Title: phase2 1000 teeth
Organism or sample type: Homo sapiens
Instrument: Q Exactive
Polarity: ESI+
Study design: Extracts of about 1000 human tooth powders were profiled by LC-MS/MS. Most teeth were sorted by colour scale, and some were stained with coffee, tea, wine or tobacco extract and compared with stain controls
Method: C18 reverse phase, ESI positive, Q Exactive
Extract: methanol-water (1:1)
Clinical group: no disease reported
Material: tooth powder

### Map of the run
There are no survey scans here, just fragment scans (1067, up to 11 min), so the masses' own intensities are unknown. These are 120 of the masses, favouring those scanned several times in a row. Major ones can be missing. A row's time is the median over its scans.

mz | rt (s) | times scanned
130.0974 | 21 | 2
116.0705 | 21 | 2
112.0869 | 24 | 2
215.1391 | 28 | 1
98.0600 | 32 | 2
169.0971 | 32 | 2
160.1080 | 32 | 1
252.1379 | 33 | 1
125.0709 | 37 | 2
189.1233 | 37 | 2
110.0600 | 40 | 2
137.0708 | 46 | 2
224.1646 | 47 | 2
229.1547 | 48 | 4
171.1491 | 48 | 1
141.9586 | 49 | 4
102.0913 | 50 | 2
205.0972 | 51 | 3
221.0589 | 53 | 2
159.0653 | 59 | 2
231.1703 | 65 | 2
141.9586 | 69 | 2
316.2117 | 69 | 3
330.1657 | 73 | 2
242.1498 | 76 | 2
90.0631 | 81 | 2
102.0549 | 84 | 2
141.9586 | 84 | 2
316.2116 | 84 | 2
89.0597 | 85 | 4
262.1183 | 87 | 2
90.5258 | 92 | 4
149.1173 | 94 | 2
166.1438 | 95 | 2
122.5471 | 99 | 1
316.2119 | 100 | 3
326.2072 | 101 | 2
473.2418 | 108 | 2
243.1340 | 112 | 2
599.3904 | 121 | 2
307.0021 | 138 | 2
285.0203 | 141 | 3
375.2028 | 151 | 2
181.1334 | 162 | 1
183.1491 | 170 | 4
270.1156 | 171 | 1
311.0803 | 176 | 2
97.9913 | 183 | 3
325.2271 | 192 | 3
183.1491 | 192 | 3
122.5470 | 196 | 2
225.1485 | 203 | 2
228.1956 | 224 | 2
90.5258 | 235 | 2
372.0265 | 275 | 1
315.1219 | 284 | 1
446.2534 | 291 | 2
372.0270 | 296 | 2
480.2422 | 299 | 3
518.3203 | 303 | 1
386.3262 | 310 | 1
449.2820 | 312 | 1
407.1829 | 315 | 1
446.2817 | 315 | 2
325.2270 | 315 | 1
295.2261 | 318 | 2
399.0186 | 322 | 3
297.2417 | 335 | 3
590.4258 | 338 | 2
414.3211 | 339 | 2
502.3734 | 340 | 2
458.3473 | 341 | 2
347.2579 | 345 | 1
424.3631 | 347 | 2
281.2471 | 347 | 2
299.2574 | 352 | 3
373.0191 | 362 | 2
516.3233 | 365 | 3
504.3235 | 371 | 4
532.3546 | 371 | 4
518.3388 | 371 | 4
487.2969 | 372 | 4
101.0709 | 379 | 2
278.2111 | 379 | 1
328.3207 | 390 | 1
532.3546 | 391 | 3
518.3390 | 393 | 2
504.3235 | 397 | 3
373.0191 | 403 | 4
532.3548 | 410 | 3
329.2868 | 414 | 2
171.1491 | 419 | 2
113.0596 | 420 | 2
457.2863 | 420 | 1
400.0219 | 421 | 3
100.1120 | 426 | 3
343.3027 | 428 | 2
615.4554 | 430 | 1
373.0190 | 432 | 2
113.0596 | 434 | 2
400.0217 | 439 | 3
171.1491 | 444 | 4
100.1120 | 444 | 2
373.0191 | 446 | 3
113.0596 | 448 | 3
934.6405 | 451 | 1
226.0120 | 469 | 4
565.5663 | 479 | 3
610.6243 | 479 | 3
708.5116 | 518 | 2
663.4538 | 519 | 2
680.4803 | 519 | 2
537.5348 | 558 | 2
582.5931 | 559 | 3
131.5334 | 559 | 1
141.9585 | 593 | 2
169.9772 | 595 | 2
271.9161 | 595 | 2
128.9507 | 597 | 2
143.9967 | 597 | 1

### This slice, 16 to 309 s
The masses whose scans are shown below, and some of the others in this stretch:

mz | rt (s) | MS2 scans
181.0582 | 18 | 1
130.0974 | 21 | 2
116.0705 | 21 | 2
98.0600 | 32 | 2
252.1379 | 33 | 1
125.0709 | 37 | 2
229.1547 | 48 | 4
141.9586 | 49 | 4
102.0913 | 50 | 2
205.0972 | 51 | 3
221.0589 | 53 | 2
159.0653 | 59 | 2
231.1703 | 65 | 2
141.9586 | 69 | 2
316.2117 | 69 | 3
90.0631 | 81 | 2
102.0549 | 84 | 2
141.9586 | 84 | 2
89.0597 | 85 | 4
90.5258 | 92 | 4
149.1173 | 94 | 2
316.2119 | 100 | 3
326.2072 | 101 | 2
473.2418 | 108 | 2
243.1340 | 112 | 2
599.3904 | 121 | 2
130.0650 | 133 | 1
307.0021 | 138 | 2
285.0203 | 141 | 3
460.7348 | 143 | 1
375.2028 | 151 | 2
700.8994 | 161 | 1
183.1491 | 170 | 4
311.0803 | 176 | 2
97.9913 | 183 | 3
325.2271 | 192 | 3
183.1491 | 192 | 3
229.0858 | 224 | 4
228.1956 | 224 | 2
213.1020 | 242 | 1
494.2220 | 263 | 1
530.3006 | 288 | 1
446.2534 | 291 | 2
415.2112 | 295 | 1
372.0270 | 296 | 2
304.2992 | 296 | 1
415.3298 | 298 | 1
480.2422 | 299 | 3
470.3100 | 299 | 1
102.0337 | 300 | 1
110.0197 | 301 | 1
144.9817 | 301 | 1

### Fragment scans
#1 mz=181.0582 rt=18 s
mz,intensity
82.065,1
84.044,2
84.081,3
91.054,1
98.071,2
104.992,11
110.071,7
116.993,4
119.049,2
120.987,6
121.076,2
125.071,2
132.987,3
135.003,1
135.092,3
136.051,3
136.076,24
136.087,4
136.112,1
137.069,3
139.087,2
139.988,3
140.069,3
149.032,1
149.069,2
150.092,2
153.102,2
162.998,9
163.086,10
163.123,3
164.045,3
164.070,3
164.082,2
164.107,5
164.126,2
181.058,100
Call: Tentative composition C6H10N2NaO3+. This ion alone may not settle the call.

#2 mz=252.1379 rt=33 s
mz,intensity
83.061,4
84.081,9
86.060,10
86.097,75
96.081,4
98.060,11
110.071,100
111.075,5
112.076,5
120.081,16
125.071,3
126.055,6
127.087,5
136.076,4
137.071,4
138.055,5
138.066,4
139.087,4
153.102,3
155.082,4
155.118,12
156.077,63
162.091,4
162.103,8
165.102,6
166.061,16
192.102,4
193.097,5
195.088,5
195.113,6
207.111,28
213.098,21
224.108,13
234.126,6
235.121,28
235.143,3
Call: Formula candidates: C9H22N3O3S+ 0.36. Fragments with one fitting formula: 120.081 C8H10N+, 86.097 C5H12N+, 86.060 C4H8NO+, 84.081 C5H10N+. Possible markers: 120.081 (phenylalanine immonium), 86.097 (leucine or isoleucine immonium).

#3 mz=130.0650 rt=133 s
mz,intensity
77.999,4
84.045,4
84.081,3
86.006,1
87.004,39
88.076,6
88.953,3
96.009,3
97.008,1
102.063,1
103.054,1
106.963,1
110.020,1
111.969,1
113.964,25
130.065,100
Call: Composition C9H8N+; not identified further. This ion alone may not settle the call.

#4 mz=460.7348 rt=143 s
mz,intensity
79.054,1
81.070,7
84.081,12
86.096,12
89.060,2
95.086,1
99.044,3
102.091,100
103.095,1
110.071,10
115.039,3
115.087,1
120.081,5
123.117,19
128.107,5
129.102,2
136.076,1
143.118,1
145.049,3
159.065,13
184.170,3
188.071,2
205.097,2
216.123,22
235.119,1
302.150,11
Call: Fragments with one fitting formula: 128.107 C7H14NO+, 123.117 C9H15+, 120.081 C8H10N+, 110.071 C5H8N3+, 102.091 C5H12NO+, 86.096 C5H12N+, 84.081 C5H10N+, 81.070 C6H9+.

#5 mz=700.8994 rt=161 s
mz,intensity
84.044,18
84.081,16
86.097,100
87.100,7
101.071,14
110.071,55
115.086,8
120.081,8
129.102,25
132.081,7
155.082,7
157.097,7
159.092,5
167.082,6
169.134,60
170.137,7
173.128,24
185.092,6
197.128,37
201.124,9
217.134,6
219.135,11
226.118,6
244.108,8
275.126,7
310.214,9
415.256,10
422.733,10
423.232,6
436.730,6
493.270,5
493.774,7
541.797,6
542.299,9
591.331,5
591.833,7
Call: Fragments with one fitting formula: 173.128 C8H17N2O2+, 169.134 C9H17N2O+, 167.082 C8H11N2O2+, 157.097 C7H13N2O2+, 155.082 C7H11N2O2+, 132.081 C9H10N+, 129.102 C6H13N2O+, 120.081 C8H10N+, 115.086 C5H11N2O+, 110.071 C5H8N3+, 101.071 C4H9N2O+, 86.097 C5H12N+, 84.081 C5H10N+, 84.044 C4H6NO+. Possible markers: 110.071 (histidine immonium), 86.097 (leucine or isoleucine immonium), 84.081 (lysine or pipecolate immonium).

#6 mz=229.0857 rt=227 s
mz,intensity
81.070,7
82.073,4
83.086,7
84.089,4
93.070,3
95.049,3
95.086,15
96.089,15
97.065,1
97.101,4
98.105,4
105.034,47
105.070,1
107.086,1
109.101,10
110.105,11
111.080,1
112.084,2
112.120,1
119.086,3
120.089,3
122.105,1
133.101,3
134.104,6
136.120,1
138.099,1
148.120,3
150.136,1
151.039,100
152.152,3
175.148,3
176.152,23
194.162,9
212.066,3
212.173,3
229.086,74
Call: Likely formula C14H12O3 ([M+H]+, ion C14H13O3+).
Possible structures for C14H12O3 [M+H]+ (probability): oxybenzone, COc1ccc(C(=O)c2ccccc2)c(O)c1 17%; none of these 83%
Assigned peaks: 81.070: C6H9+ (C8H4O3 lost); 105.034: C7H5O+ (C7H8O2 lost); 151.039: C8H7O3+ (C6H6 lost); 229.086: C14H13O3+ (precursor)

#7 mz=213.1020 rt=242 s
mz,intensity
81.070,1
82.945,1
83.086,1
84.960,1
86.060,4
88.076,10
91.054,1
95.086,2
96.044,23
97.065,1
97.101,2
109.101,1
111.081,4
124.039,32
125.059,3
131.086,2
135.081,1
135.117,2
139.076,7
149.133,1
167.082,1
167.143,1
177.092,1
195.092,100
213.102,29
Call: Likely formula C13H12N2O ([M+H]+, ion C13H13N2O+).
Assigned peaks: 96.044: C5H6NO+ (C8H7N lost); 195.092: C13H11N2+ (H2O lost); 213.102: C13H13N2O+ (precursor)

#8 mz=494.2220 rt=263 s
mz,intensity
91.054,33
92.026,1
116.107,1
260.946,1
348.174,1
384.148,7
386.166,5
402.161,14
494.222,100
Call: Precursor ion composition C21H36NO12+; no structure assigned.
Assigned peaks: 91.054: C7H7+; 384.148: C14H26NO11+ (C7H10O lost); 386.166: C14H28NO11+ (C7H8O lost); 402.161: C14H28NO12+ (C7H8 lost); 494.222: C21H36NO12+ (precursor)

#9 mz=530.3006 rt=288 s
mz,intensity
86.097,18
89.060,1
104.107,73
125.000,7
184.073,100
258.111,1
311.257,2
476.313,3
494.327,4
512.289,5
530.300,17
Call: Fragments with one fitting formula: 104.107 C5H14NO+, 86.097 C5H12N+. Possible markers: 104.107 (choline).

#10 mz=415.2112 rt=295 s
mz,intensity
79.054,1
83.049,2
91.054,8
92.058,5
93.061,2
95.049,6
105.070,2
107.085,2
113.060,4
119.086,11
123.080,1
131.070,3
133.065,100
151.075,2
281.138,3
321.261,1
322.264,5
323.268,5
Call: Tentatively Dimethyldibenzylidene sorbitol, Cc1ccc(C2OC3COC(c4ccc(C)c(C)c4)OC3C(C(O)CO)O2)cc1C or a related isomer (C24H30O6, [M+H]+).
Possible structures for C24H30O6 [M+H]+ (probability): Dimethyldibenzylidene sorbitol, Cc1ccc(C2OC3COC(c4ccc(C)c(C)c4)OC3C(C(O)CO)O2)cc1C 24%; Cc1cc(C)cc(C2OC3COC(c4cc(C)cc(C)c4)OC3C(C(O)CO)O2)c1 8%; CCc1ccc(C2OC3COC(c4ccc(CC)cc4)OC3C(C(O)CO)O2)cc1 6%; Cc1ccc(C2OC3COC(c4ccc(C)cc4C)OC3C(C(O)CO)O2)c(C)c1 5%; Cc1ccc(C2OCC(C(O)C(O)C3COC(c4ccc(C)c(C)c4)O3)O2)cc1C 5%; none of these 52%
Assigned peaks: 91.054: C7H7+; 95.049: C6H7O+; 113.060: C6H9O2+; 119.086: C9H11+; 133.065: C9H9O+

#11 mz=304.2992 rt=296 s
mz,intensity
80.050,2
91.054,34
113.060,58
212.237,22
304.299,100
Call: Composition C21H38N+; not identified further.

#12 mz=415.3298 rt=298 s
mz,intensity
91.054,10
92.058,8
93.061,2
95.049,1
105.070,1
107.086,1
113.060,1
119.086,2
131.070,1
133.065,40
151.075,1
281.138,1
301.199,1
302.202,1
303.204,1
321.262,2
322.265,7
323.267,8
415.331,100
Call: Formula candidates: C26H43N2O2+ 0.13. Fragments with one fitting formula: 119.086 C9H11+, 91.054 C7H7+. Possible markers: 91.054 (benzyl or tropylium).

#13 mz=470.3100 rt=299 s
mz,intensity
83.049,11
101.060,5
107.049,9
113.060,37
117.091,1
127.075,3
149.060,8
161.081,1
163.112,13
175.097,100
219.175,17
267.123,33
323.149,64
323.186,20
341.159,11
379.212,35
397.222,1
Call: Likely formula C25H40O7 ([M+NH4]+, ion C25H44NO7+).
Possible structures for C25H40O7 [M+NH4]+ (probability): CCC(=O)OCC(CO)(CO)COC(=O)CCc1cc(C(C)(C)C)c(O)c(C(C)(C)C)c1 (in silico) 20%; none of these 80%
Assigned peaks: 83.049: C5H7O+; 101.060: C5H9O2+; 107.049: C7H7O+; 113.060: C6H9O2+; 149.060: C9H9O2+; 163.112: C11H15O+; 175.097: C8H15O4+; 219.175: C15H23O+; 267.123: C14H19O5+; 323.186: C18H27O5+ (C7H17NO2 lost); 341.159: C17H25O7+ (C8H19N lost)

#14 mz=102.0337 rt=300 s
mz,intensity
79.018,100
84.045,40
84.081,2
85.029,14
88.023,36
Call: No annotation.

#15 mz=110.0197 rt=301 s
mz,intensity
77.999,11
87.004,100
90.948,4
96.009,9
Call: Likely inorganic or metal-containing ion. A better scan would help confirm this.

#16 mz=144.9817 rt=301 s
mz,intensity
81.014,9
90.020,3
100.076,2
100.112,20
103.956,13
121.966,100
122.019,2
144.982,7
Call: Likely inorganic or metal-containing ion. A better scan would help confirm this.

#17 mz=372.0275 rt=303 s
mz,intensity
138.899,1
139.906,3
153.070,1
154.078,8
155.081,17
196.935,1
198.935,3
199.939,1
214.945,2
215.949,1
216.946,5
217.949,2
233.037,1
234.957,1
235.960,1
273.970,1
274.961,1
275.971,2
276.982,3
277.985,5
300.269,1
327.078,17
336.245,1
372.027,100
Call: Likely inorganic or metal-containing ion.

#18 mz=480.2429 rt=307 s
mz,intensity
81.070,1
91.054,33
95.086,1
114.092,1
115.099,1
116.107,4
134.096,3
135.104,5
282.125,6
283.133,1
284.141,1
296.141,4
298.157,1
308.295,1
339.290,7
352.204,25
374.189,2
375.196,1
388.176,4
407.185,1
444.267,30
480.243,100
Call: Mass differences fit HCl to 444.267. Fragments with one fitting formula: 134.096 C9H12N+, 116.107 C6H14NO+, 91.054 C7H7+. Possible markers: 91.054 (benzyl or tropylium).

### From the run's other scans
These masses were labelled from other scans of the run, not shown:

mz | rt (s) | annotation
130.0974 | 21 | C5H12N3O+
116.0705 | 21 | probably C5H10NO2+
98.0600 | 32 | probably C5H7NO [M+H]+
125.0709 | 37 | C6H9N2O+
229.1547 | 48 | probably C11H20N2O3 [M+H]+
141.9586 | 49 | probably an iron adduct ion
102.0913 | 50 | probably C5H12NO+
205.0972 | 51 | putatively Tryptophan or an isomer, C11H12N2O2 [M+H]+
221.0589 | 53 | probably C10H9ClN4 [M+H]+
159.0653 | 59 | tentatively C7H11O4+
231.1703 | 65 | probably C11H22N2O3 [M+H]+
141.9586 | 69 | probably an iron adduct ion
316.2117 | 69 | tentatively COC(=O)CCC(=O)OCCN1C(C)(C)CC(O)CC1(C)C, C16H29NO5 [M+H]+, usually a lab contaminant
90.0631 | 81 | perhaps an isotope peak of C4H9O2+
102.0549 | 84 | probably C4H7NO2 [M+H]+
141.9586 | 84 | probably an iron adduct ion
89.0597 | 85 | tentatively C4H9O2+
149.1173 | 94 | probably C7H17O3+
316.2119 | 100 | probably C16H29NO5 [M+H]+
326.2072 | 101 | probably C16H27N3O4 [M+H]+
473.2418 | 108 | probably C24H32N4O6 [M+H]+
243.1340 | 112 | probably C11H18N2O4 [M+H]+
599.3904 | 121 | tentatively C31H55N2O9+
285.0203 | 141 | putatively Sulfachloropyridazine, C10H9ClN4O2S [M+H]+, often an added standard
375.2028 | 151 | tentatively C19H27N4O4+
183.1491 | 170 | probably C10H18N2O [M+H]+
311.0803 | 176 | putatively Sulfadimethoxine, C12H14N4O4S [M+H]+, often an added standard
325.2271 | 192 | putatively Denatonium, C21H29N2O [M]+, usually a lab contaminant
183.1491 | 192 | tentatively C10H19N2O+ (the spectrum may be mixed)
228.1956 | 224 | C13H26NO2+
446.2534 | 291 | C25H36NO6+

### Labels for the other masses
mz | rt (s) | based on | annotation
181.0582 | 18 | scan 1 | tentatively C6H10N2NaO3+
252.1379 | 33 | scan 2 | unknown
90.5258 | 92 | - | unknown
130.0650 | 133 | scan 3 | probably C9H8N+
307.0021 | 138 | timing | probably [M+Na]+ of the molecule that gives 285.0203 (putatively Sulfachloropyridazine), often an added standard
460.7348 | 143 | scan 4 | unknown
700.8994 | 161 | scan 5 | unknown
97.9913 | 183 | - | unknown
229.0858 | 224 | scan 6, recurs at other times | probably C14H12O3 [M+H]+ (perhaps background, or a peak's tail)
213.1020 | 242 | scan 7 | probably C13H12N2O [M+H]+
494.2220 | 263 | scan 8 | C21H36NO12+
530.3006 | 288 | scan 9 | unknown
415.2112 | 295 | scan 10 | tentatively Dimethyldibenzylidene sorbitol or an isomer, C24H30O6 [M+H]+
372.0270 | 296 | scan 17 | probably an inorganic or metal-containing ion
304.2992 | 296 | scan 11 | probably C21H38N+
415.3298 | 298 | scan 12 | unknown
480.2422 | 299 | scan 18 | unknown
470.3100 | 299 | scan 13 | probably C25H40O7 [M+NH4]+
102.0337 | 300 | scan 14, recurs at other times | unknown (perhaps background, or a peak's tail)
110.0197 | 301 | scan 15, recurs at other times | probably an inorganic or metal-containing ion (perhaps background, or a peak's tail)
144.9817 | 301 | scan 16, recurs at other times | probably an inorganic or metal-containing ion (perhaps background, or a peak's tail)

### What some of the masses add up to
- At 141 s, 2 masses probably come from one molecule, putatively Sulfachloropyridazine (C10H9ClN4O2S), often an added standard: 285.0203 [M+H]+ and 307.0021 [M+Na]+.